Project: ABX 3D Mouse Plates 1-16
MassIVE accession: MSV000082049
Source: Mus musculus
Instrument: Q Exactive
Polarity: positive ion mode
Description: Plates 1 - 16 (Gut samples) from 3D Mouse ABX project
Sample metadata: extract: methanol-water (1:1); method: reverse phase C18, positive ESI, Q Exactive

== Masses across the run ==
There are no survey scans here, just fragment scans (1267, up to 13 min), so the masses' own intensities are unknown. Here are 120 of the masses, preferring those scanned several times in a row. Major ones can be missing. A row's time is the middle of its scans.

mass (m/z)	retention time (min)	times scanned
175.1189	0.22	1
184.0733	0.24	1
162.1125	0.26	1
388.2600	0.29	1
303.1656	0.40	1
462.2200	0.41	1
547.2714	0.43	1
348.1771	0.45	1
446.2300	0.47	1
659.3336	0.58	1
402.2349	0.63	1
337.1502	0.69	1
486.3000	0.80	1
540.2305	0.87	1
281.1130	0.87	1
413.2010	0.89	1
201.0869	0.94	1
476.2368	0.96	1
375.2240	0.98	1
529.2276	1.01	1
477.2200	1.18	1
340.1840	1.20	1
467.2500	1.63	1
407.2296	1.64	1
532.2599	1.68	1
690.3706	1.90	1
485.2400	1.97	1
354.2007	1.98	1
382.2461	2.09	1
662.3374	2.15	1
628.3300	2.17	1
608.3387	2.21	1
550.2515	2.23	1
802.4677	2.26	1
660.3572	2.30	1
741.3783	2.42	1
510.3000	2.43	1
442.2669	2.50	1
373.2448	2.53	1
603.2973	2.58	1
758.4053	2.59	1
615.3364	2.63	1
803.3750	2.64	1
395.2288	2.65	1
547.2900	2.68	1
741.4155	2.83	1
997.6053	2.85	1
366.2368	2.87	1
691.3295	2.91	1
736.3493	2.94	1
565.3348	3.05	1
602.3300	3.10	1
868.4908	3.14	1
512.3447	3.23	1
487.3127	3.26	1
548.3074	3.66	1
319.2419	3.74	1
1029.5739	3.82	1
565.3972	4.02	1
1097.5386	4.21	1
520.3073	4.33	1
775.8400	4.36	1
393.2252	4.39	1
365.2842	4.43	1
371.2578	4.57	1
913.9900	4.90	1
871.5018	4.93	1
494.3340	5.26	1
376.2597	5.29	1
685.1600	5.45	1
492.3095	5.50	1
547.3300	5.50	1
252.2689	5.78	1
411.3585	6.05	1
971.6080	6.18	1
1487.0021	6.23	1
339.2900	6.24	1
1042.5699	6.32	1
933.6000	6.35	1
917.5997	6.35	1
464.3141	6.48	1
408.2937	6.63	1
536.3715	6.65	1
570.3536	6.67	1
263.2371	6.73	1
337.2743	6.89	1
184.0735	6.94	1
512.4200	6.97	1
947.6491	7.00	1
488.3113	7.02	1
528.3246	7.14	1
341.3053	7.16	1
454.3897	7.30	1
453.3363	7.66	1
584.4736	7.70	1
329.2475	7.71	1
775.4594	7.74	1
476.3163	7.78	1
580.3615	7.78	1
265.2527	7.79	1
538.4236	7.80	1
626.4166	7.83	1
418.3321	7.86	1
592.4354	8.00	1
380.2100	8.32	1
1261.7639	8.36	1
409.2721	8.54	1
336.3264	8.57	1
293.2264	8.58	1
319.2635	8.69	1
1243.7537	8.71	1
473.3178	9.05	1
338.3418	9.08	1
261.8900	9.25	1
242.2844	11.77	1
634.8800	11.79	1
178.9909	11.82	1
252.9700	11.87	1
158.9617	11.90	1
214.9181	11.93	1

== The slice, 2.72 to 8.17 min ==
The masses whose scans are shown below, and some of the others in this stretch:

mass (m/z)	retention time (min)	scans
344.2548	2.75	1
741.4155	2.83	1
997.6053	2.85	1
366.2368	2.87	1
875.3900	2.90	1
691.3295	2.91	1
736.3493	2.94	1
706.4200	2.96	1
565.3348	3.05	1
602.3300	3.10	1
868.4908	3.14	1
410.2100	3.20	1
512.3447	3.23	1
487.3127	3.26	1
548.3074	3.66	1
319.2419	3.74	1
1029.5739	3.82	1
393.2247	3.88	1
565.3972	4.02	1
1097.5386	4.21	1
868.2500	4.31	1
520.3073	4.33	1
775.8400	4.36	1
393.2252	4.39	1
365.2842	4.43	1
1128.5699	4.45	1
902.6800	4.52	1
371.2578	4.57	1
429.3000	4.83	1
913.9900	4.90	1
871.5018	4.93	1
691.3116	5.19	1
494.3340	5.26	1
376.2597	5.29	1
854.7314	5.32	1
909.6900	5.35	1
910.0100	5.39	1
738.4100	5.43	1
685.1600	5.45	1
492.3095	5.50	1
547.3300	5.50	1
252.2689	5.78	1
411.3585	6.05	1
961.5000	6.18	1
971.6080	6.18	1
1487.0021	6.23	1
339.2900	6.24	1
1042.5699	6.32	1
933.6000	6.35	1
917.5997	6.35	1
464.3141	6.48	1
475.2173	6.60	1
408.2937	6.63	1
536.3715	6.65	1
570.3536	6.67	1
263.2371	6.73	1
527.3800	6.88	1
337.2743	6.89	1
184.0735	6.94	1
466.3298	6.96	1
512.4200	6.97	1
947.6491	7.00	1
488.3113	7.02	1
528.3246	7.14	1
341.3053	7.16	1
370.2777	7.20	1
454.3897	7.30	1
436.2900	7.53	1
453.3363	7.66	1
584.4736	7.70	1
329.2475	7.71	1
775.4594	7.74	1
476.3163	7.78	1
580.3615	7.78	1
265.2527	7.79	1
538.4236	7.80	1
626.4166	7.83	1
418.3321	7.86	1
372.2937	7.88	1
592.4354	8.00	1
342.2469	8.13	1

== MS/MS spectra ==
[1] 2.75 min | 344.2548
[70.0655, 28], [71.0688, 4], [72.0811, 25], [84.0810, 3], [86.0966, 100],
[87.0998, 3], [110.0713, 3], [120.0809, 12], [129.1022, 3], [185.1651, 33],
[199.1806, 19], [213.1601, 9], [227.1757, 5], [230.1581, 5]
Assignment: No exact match. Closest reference: H-Leu-Ile-OH, CCC(C)C(NC(=O)C(N)CC(C)C)C(=O)O ([M+H]+ 245.1860), shifted by +99.0684 (+C5H9NO). Likely C17H33N3O4, observed as [M+H]+. Treat the relationship as a lead only.
Peak formulas, by exact mass: 199.1806: C11H23N2O+ | 185.1651: C10H21N2O+ | 120.0809: C8H10N+ | 86.0966: C5H12N+ | 84.0810: C5H10N+ | 72.0811: C4H10N+ | 70.0655: C4H8N+

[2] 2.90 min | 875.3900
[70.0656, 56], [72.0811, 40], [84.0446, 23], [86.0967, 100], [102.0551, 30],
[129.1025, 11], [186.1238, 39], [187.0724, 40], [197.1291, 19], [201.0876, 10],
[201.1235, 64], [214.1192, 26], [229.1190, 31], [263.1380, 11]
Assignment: Low-mass fragments fit 102.0551 C4H8NO2+, 86.0967 C5H12N+, 84.0446 C4H6NO+, 72.0811 C4H10N+, 70.0656 C4H8N+. Often a marker: 86.0967 (leucine or isoleucine immonium), 84.0446 (glutamate or glutamine fragment), 70.0656 (proline immonium); isomers are possible.

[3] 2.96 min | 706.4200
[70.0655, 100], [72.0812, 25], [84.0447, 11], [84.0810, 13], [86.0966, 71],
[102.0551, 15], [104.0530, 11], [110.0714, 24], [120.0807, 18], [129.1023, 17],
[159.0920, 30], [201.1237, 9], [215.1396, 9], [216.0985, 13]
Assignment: Low-mass fragments fit 159.0920 C10H11N2+, 120.0807 C8H10N+, 110.0714 C5H8N3+, 102.0551 C4H8NO2+, 86.0966 C5H12N+, 84.0810 C5H10N+, 84.0447 C4H6NO+, 72.0812 C4H10N+, 70.0655 C4H8N+. Often a marker: 159.0920 (tryptophan immonium), 120.0807 (phenylalanine immonium), 110.0714 (histidine immonium); isomers are possible.

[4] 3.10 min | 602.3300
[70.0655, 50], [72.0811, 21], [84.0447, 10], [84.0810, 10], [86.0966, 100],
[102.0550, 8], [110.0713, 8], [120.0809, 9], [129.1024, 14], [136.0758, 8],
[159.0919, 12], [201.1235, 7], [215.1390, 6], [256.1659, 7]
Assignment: Likely formula C29H43N7O7 ([M+H]+, ion C29H44N7O7+).
Candidates for C29H43N7O7 [M+H]+, with the chance of each: 17% CC(C)CC(NC(=O)C(C)NC(=O)C(C)N)C(=O)NC(C)C(=O)NC(Cc1c[nH]c2ccccc12)C(=O)NC(C)C(=O)O (in silico) | 83% none of these
Peak formulas, by exact mass: 256.1659: C12H22N3O3+ | 215.1390: C10H19N2O3+ | 201.1235: C9H17N2O3+ | 159.0919: C10H11N2+ | 136.0758: C8H10NO+ | 120.0809: C8H10N+ | 110.0713: C5H8N3+ | 102.0550: C4H8NO2+ | 86.0966: C5H12N+ | 84.0810: C5H10N+ | 84.0447: C4H6NO+ | 72.0811: C4H10N+ | 70.0655: C4H8N+

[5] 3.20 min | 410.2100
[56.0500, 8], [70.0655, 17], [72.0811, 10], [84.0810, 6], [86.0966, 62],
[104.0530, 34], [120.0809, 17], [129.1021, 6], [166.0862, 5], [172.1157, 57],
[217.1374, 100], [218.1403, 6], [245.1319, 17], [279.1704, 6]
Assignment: Likely formula C20H31N3O4S ([M+H]+, ion C20H32N3O4S+).
Candidates for C20H31N3O4S [M+H]+, with the chance of each: 45% Met-Ile-Phe, CCC(C)C(NC(=O)C(N)CCSC)C(=O)NC(Cc1ccccc1)C(=O)O | 20% Met-Leu-Phe acetate salt, CSCCC(N)C(=O)NC(CC(C)C)C(=O)NC(Cc1ccccc1)C(=O)O | 35% none of these
Peak formulas, by exact mass: 279.1704: C15H23N2O3+ | 217.1374: C10H21N2OS+ | 172.1157: C9H18NS+ | 166.0862: C9H12NO2+ | 120.0809: C8H10N+ | 104.0530: C4H10NS+ | 86.0966: C5H12N+ | 84.0810: C5H10N+ | 72.0811: C4H10N+ | 70.0655: C4H8N+ | 56.0500: C3H6N+

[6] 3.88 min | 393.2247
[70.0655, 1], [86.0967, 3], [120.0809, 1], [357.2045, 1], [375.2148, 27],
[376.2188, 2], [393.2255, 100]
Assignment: Best formula C18H28N6O4 as [M+H]+; not identified further.
Peak formulas, by exact mass: 393.2255: C18H29N6O4+ precursor | 375.2148: C18H27N6O3+ | 357.2045: C18H25N6O2+ | 86.0967: C5H12N+

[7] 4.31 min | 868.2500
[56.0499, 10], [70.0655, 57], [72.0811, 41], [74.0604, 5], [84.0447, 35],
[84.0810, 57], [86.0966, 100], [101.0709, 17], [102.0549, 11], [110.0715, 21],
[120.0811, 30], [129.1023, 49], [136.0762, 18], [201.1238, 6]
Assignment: Low-mass fragments fit 136.0762 C8H10NO+, 120.0811 C8H10N+, 110.0715 C5H8N3+, 102.0549 C4H8NO2+, 101.0709 C4H9N2O+, 86.0966 C5H12N+, 84.0810 C5H10N+, 84.0447 C4H6NO+, 74.0604 C3H8NO+, 72.0811 C4H10N+, 70.0655 C4H8N+, 56.0499 C3H6N+. Often a marker: 136.0762 (tyrosine immonium), 120.0811 (phenylalanine immonium), 110.0715 (histidine immonium); isomers are possible.

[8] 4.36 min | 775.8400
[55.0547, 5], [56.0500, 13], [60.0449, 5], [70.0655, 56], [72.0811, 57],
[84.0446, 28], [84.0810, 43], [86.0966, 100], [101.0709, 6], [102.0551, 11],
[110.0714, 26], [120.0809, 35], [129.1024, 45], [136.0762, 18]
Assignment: Low-mass fragments fit 136.0762 C8H10NO+, 120.0809 C8H10N+, 110.0714 C5H8N3+, 102.0551 C4H8NO2+, 101.0709 C4H9N2O+, 86.0966 C5H12N+, 84.0810 C5H10N+, 84.0446 C4H6NO+, 72.0811 C4H10N+, 70.0655 C4H8N+, 60.0449 C2H6NO+, 56.0500 C3H6N+, 55.0547 C4H7+. Often a marker: 136.0762 (tyrosine immonium), 120.0809 (phenylalanine immonium), 110.0714 (histidine immonium); isomers are possible.

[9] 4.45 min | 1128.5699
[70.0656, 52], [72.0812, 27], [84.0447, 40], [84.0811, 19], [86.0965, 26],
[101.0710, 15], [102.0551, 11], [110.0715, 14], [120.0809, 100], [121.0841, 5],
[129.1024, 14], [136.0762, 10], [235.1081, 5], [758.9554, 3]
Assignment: Low-mass fragments fit 136.0762 C8H10NO+, 120.0809 C8H10N+, 110.0715 C5H8N3+, 102.0551 C4H8NO2+, 101.0710 C4H9N2O+, 86.0965 C5H12N+, 84.0811 C5H10N+, 84.0447 C4H6NO+, 72.0812 C4H10N+, 70.0656 C4H8N+. Often a marker: 120.0809 (phenylalanine immonium), 86.0965 (leucine or isoleucine immonium), 84.0811 (lysine or pipecolate immonium); isomers are possible.

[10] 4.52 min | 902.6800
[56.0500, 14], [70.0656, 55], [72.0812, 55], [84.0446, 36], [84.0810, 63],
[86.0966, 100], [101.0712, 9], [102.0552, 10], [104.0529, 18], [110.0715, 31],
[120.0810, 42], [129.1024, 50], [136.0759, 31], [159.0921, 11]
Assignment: Low-mass fragments fit 159.0921 C10H11N2+, 136.0759 C8H10NO+, 120.0810 C8H10N+, 110.0715 C5H8N3+, 102.0552 C4H8NO2+, 101.0712 C4H9N2O+, 86.0966 C5H12N+, 84.0810 C5H10N+, 84.0446 C4H6NO+, 72.0812 C4H10N+, 70.0656 C4H8N+, 56.0500 C3H6N+. Often a marker: 136.0759 (tyrosine immonium), 120.0810 (phenylalanine immonium), 110.0715 (histidine immonium); isomers are possible.

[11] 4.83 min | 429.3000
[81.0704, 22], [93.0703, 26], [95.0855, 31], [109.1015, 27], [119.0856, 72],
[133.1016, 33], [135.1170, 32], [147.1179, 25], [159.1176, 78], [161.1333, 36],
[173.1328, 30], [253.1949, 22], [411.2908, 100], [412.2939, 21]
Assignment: Precursor ion composition C27H41O4+; no structure assigned.
Peak formulas, by exact mass: 411.2908: C27H39O3+ | 253.1949: C19H25+ | 173.1328: C13H17+ | 161.1333: C12H17+ | 159.1176: C12H15+ | 147.1179: C11H15+ | 135.1170: C10H15+ | 133.1016: C10H13+ | 119.0856: C9H11+ | 109.1015: C8H13+ | 95.0855: C7H11+ | 93.0703: C7H9+ | 81.0704: C6H9+

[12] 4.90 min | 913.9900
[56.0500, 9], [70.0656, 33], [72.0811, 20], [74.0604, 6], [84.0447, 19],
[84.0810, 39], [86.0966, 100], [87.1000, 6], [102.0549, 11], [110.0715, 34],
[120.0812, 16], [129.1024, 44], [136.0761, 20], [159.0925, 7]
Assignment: Low-mass fragments fit 159.0925 C10H11N2+, 136.0761 C8H10NO+, 120.0812 C8H10N+, 110.0715 C5H8N3+, 102.0549 C4H8NO2+, 86.0966 C5H12N+, 84.0810 C5H10N+, 84.0447 C4H6NO+, 74.0604 C3H8NO+, 72.0811 C4H10N+, 70.0656 C4H8N+, 56.0500 C3H6N+. Often a marker: 136.0761 (tyrosine immonium), 120.0812 (phenylalanine immonium), 110.0715 (histidine immonium); isomers are possible.

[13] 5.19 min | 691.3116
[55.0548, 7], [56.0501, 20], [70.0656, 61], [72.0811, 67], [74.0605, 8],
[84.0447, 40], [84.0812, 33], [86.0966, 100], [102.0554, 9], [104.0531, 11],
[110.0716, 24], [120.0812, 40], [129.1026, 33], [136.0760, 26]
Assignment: Low-mass fragments fit 136.0760 C8H10NO+, 120.0812 C8H10N+, 110.0716 C5H8N3+, 102.0554 C4H8NO2+, 86.0966 C5H12N+, 84.0812 C5H10N+, 84.0447 C4H6NO+, 74.0605 C3H8NO+, 72.0811 C4H10N+, 70.0656 C4H8N+, 56.0501 C3H6N+, 55.0548 C4H7+. Often a marker: 136.0760 (tyrosine immonium), 120.0812 (phenylalanine immonium), 110.0716 (histidine immonium); isomers are possible.

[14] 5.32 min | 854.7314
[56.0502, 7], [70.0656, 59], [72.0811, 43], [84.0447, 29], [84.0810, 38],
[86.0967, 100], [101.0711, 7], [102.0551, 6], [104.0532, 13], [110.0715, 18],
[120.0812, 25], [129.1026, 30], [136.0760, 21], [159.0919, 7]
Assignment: Low-mass fragments fit 159.0919 C10H11N2+, 136.0760 C8H10NO+, 120.0812 C8H10N+, 110.0715 C5H8N3+, 102.0551 C4H8NO2+, 101.0711 C4H9N2O+, 86.0967 C5H12N+, 84.0810 C5H10N+, 84.0447 C4H6NO+, 72.0811 C4H10N+, 70.0656 C4H8N+, 56.0502 C3H6N+. Often a marker: 136.0760 (tyrosine immonium), 120.0812 (phenylalanine immonium), 110.0715 (histidine immonium); isomers are possible.

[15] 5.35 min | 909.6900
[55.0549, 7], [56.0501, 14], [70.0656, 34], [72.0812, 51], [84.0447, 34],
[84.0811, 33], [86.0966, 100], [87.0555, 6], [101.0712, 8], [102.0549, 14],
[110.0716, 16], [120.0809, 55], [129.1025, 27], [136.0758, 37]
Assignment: Low-mass fragments fit 136.0758 C8H10NO+, 120.0809 C8H10N+, 110.0716 C5H8N3+, 102.0549 C4H8NO2+, 101.0712 C4H9N2O+, 87.0555 C3H7N2O+, 86.0966 C5H12N+, 84.0811 C5H10N+, 84.0447 C4H6NO+, 72.0812 C4H10N+, 70.0656 C4H8N+, 56.0501 C3H6N+, 55.0549 C4H7+. Often a marker: 136.0758 (tyrosine immonium), 120.0809 (phenylalanine immonium), 110.0716 (histidine immonium); isomers are possible.

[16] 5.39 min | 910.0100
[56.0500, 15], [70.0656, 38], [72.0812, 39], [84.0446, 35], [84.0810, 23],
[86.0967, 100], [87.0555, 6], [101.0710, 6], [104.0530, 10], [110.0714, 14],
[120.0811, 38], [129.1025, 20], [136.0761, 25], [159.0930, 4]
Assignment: Low-mass fragments fit 136.0761 C8H10NO+, 120.0811 C8H10N+, 110.0714 C5H8N3+, 101.0710 C4H9N2O+, 87.0555 C3H7N2O+, 86.0967 C5H12N+, 84.0810 C5H10N+, 84.0446 C4H6NO+, 72.0812 C4H10N+, 70.0656 C4H8N+, 56.0500 C3H6N+. Often a marker: 136.0761 (tyrosine immonium), 120.0811 (phenylalanine immonium), 86.0967 (leucine or isoleucine immonium); isomers are possible.

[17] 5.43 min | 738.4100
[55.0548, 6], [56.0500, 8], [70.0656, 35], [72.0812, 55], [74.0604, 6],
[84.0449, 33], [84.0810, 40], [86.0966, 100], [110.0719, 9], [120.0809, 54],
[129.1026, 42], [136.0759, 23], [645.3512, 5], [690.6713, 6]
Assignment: Low-mass fragments fit 136.0759 C8H10NO+, 120.0809 C8H10N+, 86.0966 C5H12N+, 84.0810 C5H10N+, 84.0449 C4H6NO+, 74.0604 C3H8NO+, 72.0812 C4H10N+, 70.0656 C4H8N+, 56.0500 C3H6N+, 55.0548 C4H7+. Often a marker: 136.0759 (tyrosine immonium), 120.0809 (phenylalanine immonium), 86.0966 (leucine or isoleucine immonium); isomers are possible.

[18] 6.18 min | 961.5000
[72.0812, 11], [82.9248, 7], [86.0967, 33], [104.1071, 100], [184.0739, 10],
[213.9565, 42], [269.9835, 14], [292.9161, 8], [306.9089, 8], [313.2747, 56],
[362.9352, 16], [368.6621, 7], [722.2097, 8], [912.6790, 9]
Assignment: Low-mass fragments fit 104.1071 C5H14NO+, 86.0967 C5H12N+, 72.0812 C4H10N+. Often a marker: 104.1071 (choline); isomers are possible.

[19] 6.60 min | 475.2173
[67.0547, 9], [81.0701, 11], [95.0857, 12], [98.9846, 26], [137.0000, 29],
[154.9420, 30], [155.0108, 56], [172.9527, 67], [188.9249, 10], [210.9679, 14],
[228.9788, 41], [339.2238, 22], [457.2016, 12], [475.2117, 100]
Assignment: Low-mass fragments fit 95.0857 C7H11+, 81.0701 C6H9+, 67.0547 C5H7+.

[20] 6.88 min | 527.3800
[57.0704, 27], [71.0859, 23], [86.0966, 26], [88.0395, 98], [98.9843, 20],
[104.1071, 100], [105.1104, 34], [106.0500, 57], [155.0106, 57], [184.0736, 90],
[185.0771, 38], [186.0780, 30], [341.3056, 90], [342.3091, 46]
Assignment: Low-mass fragments fit 106.0500 C3H8NO3+, 104.1071 C5H14NO+, 88.0395 C3H6NO2+, 86.0966 C5H12N+, 71.0859 C5H11+, 57.0704 C4H9+. Often a marker: 104.1071 (choline); isomers are possible.

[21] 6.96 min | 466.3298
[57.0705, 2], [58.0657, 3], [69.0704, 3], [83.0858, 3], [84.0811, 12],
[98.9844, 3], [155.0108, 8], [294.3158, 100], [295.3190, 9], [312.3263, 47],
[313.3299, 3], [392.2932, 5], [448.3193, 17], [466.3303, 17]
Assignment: The ion is C23H49NO6P+. Class: Glycerophospholipids.
Peak formulas, by exact mass: 466.3303: C23H49NO6P+ precursor | 448.3193: C23H47NO5P+ | 392.2932: C20H43NO4P+ | 312.3263: C20H42NO+ | 294.3158: C20H40N+ | 155.0108: C3H8O5P+ | 84.0811: C5H10N+

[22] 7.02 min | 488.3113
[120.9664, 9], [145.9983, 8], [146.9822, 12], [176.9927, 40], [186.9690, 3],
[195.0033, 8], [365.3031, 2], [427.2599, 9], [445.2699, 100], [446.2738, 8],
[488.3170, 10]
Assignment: Probably LPE O-18:1, C23H48NO6P, as [M+Na]+.
Peak formulas, by exact mass: 488.3170: C23H48NNaO6P+ precursor | 445.2699: C21H43NaO6P+ | 427.2599: C21H41NaO5P+ | 195.0033: C3H9NaO6P+ | 176.9927: C3H7NaO5P+ | 146.9822: C2H5NaO4P+ | 145.9983: C2H6NNaO3P+

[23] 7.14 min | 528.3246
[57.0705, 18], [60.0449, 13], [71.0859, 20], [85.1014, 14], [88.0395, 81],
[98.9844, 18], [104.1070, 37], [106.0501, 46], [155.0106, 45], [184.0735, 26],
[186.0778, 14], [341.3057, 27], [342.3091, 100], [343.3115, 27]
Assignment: Low-mass fragments fit 106.0501 C3H8NO3+, 104.1070 C5H14NO+, 88.0395 C3H6NO2+, 85.1014 C6H13+, 71.0859 C5H11+, 60.0449 C2H6NO+, 57.0705 C4H9+. Often a marker: 104.1070 (choline); isomers are possible.

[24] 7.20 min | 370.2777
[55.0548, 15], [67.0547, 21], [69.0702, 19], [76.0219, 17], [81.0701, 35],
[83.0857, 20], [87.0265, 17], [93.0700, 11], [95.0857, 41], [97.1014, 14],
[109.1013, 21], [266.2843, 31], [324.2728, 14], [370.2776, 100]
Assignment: Best ion formula, uncertain: C21H40NO2S+.
Candidates for C21H39NO2S [M+H]+, with the chance of each: 16% CCCCCCCCC=CCCCCCCCC1NC(C(=O)O)CS1 (in silico) | 84% none of these
Peak formulas, by exact mass: 370.2776: C21H40NO2S+ precursor | 324.2728: C20H38NS+ | 266.2843: C18H36N+ | 109.1013: C8H13+ | 97.1014: C7H13+ | 95.0857: C7H11+ | 93.0700: C7H9+ | 87.0265: C4H7S+ | 83.0857: C6H11+ | 81.0701: C6H9+ | 76.0219: C2H6NS+ | 69.0702: C5H9+ | 67.0547: C5H7+ | 55.0548: C4H7+

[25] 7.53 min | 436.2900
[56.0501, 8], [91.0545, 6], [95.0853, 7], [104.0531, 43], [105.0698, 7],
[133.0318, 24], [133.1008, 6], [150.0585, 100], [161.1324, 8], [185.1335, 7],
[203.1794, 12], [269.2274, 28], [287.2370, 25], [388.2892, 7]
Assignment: Likely formula C25H41NO3S ([M+H]+, ion C25H42NO3S+).
Peak formulas, by exact mass: 287.2370: C20H31O+ | 269.2274: C20H29+ | 203.1794: C15H23+ | 185.1335: C14H17+ | 161.1324: C12H17+ | 150.0585: C5H12NO2S+ | 133.1008: C10H13+ | 133.0318: C5H9O2S+ | 105.0698: C8H9+ | 104.0531: C4H10NS+ | 95.0853: C7H11+ | 91.0545: C7H7+ | 56.0501: C3H6N+

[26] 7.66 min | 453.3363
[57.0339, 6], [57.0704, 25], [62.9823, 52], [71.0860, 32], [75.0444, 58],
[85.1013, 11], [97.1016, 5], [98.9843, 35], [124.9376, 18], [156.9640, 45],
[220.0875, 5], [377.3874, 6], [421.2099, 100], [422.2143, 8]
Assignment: Best ion formula, uncertain: C23H50O6P+. May be an in-source fragment.

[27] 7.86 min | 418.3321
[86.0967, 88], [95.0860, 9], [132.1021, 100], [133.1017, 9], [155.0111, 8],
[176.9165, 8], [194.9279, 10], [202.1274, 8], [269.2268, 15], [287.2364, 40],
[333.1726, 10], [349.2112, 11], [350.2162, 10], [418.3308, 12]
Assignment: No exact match. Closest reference: FA 20:2 amide of leucine ([M+H]+ 422.3629), shifted by -4.0313 (-H4). Formula C26H43NO3, [M+H]+. Treat the relationship as a lead only.
Peak formulas, by exact mass: 418.3308: C26H44NO3+ precursor | 287.2364: C20H31O+ | 269.2268: C20H29+ | 133.1017: C10H13+ | 132.1021: C6H14NO2+ | 95.0860: C7H11+ | 86.0967: C5H12N+

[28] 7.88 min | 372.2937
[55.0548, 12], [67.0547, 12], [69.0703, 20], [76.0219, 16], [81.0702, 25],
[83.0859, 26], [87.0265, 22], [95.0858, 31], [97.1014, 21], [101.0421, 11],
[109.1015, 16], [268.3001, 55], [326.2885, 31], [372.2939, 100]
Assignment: Likely formula C21H41NO2S ([M+H]+, ion C21H42NO2S+). Class: Carboxylic acids and derivatives.
Candidates for C21H41NO2S [M+H]+, with the chance of each: 20% CCCCCCCCCCCCCCCCCC1NC(C(=O)O)CS1 (in silico) | 80% none of these
Peak formulas, by exact mass: 372.2939: C21H42NO2S+ precursor | 326.2885: C20H40NS+ | 268.3001: C18H38N+ | 109.1015: C8H13+ | 101.0421: C5H9S+ | 97.1014: C7H13+ | 95.0858: C7H11+ | 87.0265: C4H7S+ | 83.0859: C6H11+ | 81.0702: C6H9+ | 76.0219: C2H6NS+ | 69.0703: C5H9+ | 67.0547: C5H7+ | 55.0548: C4H7+

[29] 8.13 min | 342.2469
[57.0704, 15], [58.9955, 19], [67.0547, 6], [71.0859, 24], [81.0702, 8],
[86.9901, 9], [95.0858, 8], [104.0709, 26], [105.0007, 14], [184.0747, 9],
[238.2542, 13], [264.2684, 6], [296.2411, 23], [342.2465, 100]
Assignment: Ranked ion formulas (unconfirmed): C19H36NO2S+, score 0.90. Top candidate: [M+H]+ of C19H35NO2S. Under C19H36NO2S+: peaks explained: 296.2411 C18H34NS+, 264.2684 C18H34N+, 238.2542 C16H32N+, 105.0007 C3H5O2S+, 104.0709 C4H10NO2+, 95.0858 C7H11+, 86.9901 C3H3OS+, 81.0702 C6H9+, 71.0859 C5H11+, 67.0547 C5H7+, 58.9955 C2H3S+, 57.0704 C4H9+. Precursor loses CH2O2 to 296.2411.

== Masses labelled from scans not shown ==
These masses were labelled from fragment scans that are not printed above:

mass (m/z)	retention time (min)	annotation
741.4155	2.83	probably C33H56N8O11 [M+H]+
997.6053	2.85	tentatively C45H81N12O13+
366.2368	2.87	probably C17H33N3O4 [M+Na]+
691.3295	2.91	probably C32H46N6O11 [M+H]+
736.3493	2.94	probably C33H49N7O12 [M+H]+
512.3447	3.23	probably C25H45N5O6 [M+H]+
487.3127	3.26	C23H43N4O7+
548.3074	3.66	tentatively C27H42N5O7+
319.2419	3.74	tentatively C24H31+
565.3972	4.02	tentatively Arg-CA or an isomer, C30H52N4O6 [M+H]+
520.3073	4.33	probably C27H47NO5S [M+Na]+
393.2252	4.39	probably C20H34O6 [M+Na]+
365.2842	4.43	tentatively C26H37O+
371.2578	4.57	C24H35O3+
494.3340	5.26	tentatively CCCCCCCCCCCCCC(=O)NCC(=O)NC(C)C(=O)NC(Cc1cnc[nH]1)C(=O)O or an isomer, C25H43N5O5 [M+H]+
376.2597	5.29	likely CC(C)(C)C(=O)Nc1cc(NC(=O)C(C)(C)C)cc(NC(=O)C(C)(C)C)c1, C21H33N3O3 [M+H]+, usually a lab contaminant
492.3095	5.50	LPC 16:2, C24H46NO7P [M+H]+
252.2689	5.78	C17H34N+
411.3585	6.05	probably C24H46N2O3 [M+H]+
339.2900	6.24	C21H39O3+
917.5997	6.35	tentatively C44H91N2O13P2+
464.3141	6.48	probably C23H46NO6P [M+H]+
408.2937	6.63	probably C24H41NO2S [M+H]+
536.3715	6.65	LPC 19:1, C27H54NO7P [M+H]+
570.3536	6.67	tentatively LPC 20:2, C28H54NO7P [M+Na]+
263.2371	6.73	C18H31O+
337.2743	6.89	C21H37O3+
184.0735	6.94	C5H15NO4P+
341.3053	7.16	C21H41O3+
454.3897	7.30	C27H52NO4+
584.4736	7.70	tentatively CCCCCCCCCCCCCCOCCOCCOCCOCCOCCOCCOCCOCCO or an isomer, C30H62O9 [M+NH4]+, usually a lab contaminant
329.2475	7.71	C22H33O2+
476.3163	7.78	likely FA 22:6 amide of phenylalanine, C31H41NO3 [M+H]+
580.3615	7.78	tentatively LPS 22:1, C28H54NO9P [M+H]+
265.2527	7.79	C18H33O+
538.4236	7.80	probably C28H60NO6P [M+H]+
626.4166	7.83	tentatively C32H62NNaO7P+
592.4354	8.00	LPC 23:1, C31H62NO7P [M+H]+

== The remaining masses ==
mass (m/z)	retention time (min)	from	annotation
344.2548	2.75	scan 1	probably C17H33N3O4 [M+H]+
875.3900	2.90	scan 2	no label
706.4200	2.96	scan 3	no label
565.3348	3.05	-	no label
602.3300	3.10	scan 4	probably C29H43N7O7 [M+H]+
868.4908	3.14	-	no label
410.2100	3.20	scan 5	probably C20H31N3O4S [M+H]+
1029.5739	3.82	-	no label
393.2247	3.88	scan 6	probably C18H28N6O4 [M+H]+
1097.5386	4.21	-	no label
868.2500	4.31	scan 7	no label
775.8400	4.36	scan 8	no label
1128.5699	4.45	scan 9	no label
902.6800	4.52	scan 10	no label
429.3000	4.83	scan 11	C27H41O4+
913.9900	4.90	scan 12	no label
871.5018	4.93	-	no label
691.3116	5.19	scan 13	no label
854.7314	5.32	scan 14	no label
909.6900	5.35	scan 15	no label
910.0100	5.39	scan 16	no label
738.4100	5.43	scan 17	no label
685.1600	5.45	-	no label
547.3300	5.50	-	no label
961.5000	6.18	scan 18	no label
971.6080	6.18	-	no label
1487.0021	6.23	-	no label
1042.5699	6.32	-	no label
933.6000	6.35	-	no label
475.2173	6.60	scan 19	no label
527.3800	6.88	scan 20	no label
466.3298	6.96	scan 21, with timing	probably [M+H]+ of the molecule that gives 488.3113 (likely LPE O-18:1)
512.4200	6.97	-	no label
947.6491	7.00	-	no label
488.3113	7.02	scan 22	likely LPE O-18:1, C23H48NO6P [M+Na]+
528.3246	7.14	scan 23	no label
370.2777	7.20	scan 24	tentatively C21H40NO2S+
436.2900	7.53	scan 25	probably C25H41NO3S [M+H]+
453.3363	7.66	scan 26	tentatively C23H50O6P+
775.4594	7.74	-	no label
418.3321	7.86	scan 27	probably C26H43NO3 [M+H]+
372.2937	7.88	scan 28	probably C21H41NO2S [M+H]+
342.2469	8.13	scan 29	no label

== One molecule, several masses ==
- At 7.02 min, 2 masses probably come from one molecule, likely LPE O-18:1 (C23H48NO6P): 488.3113 [M+Na]+ and 466.3298 [M+H]+.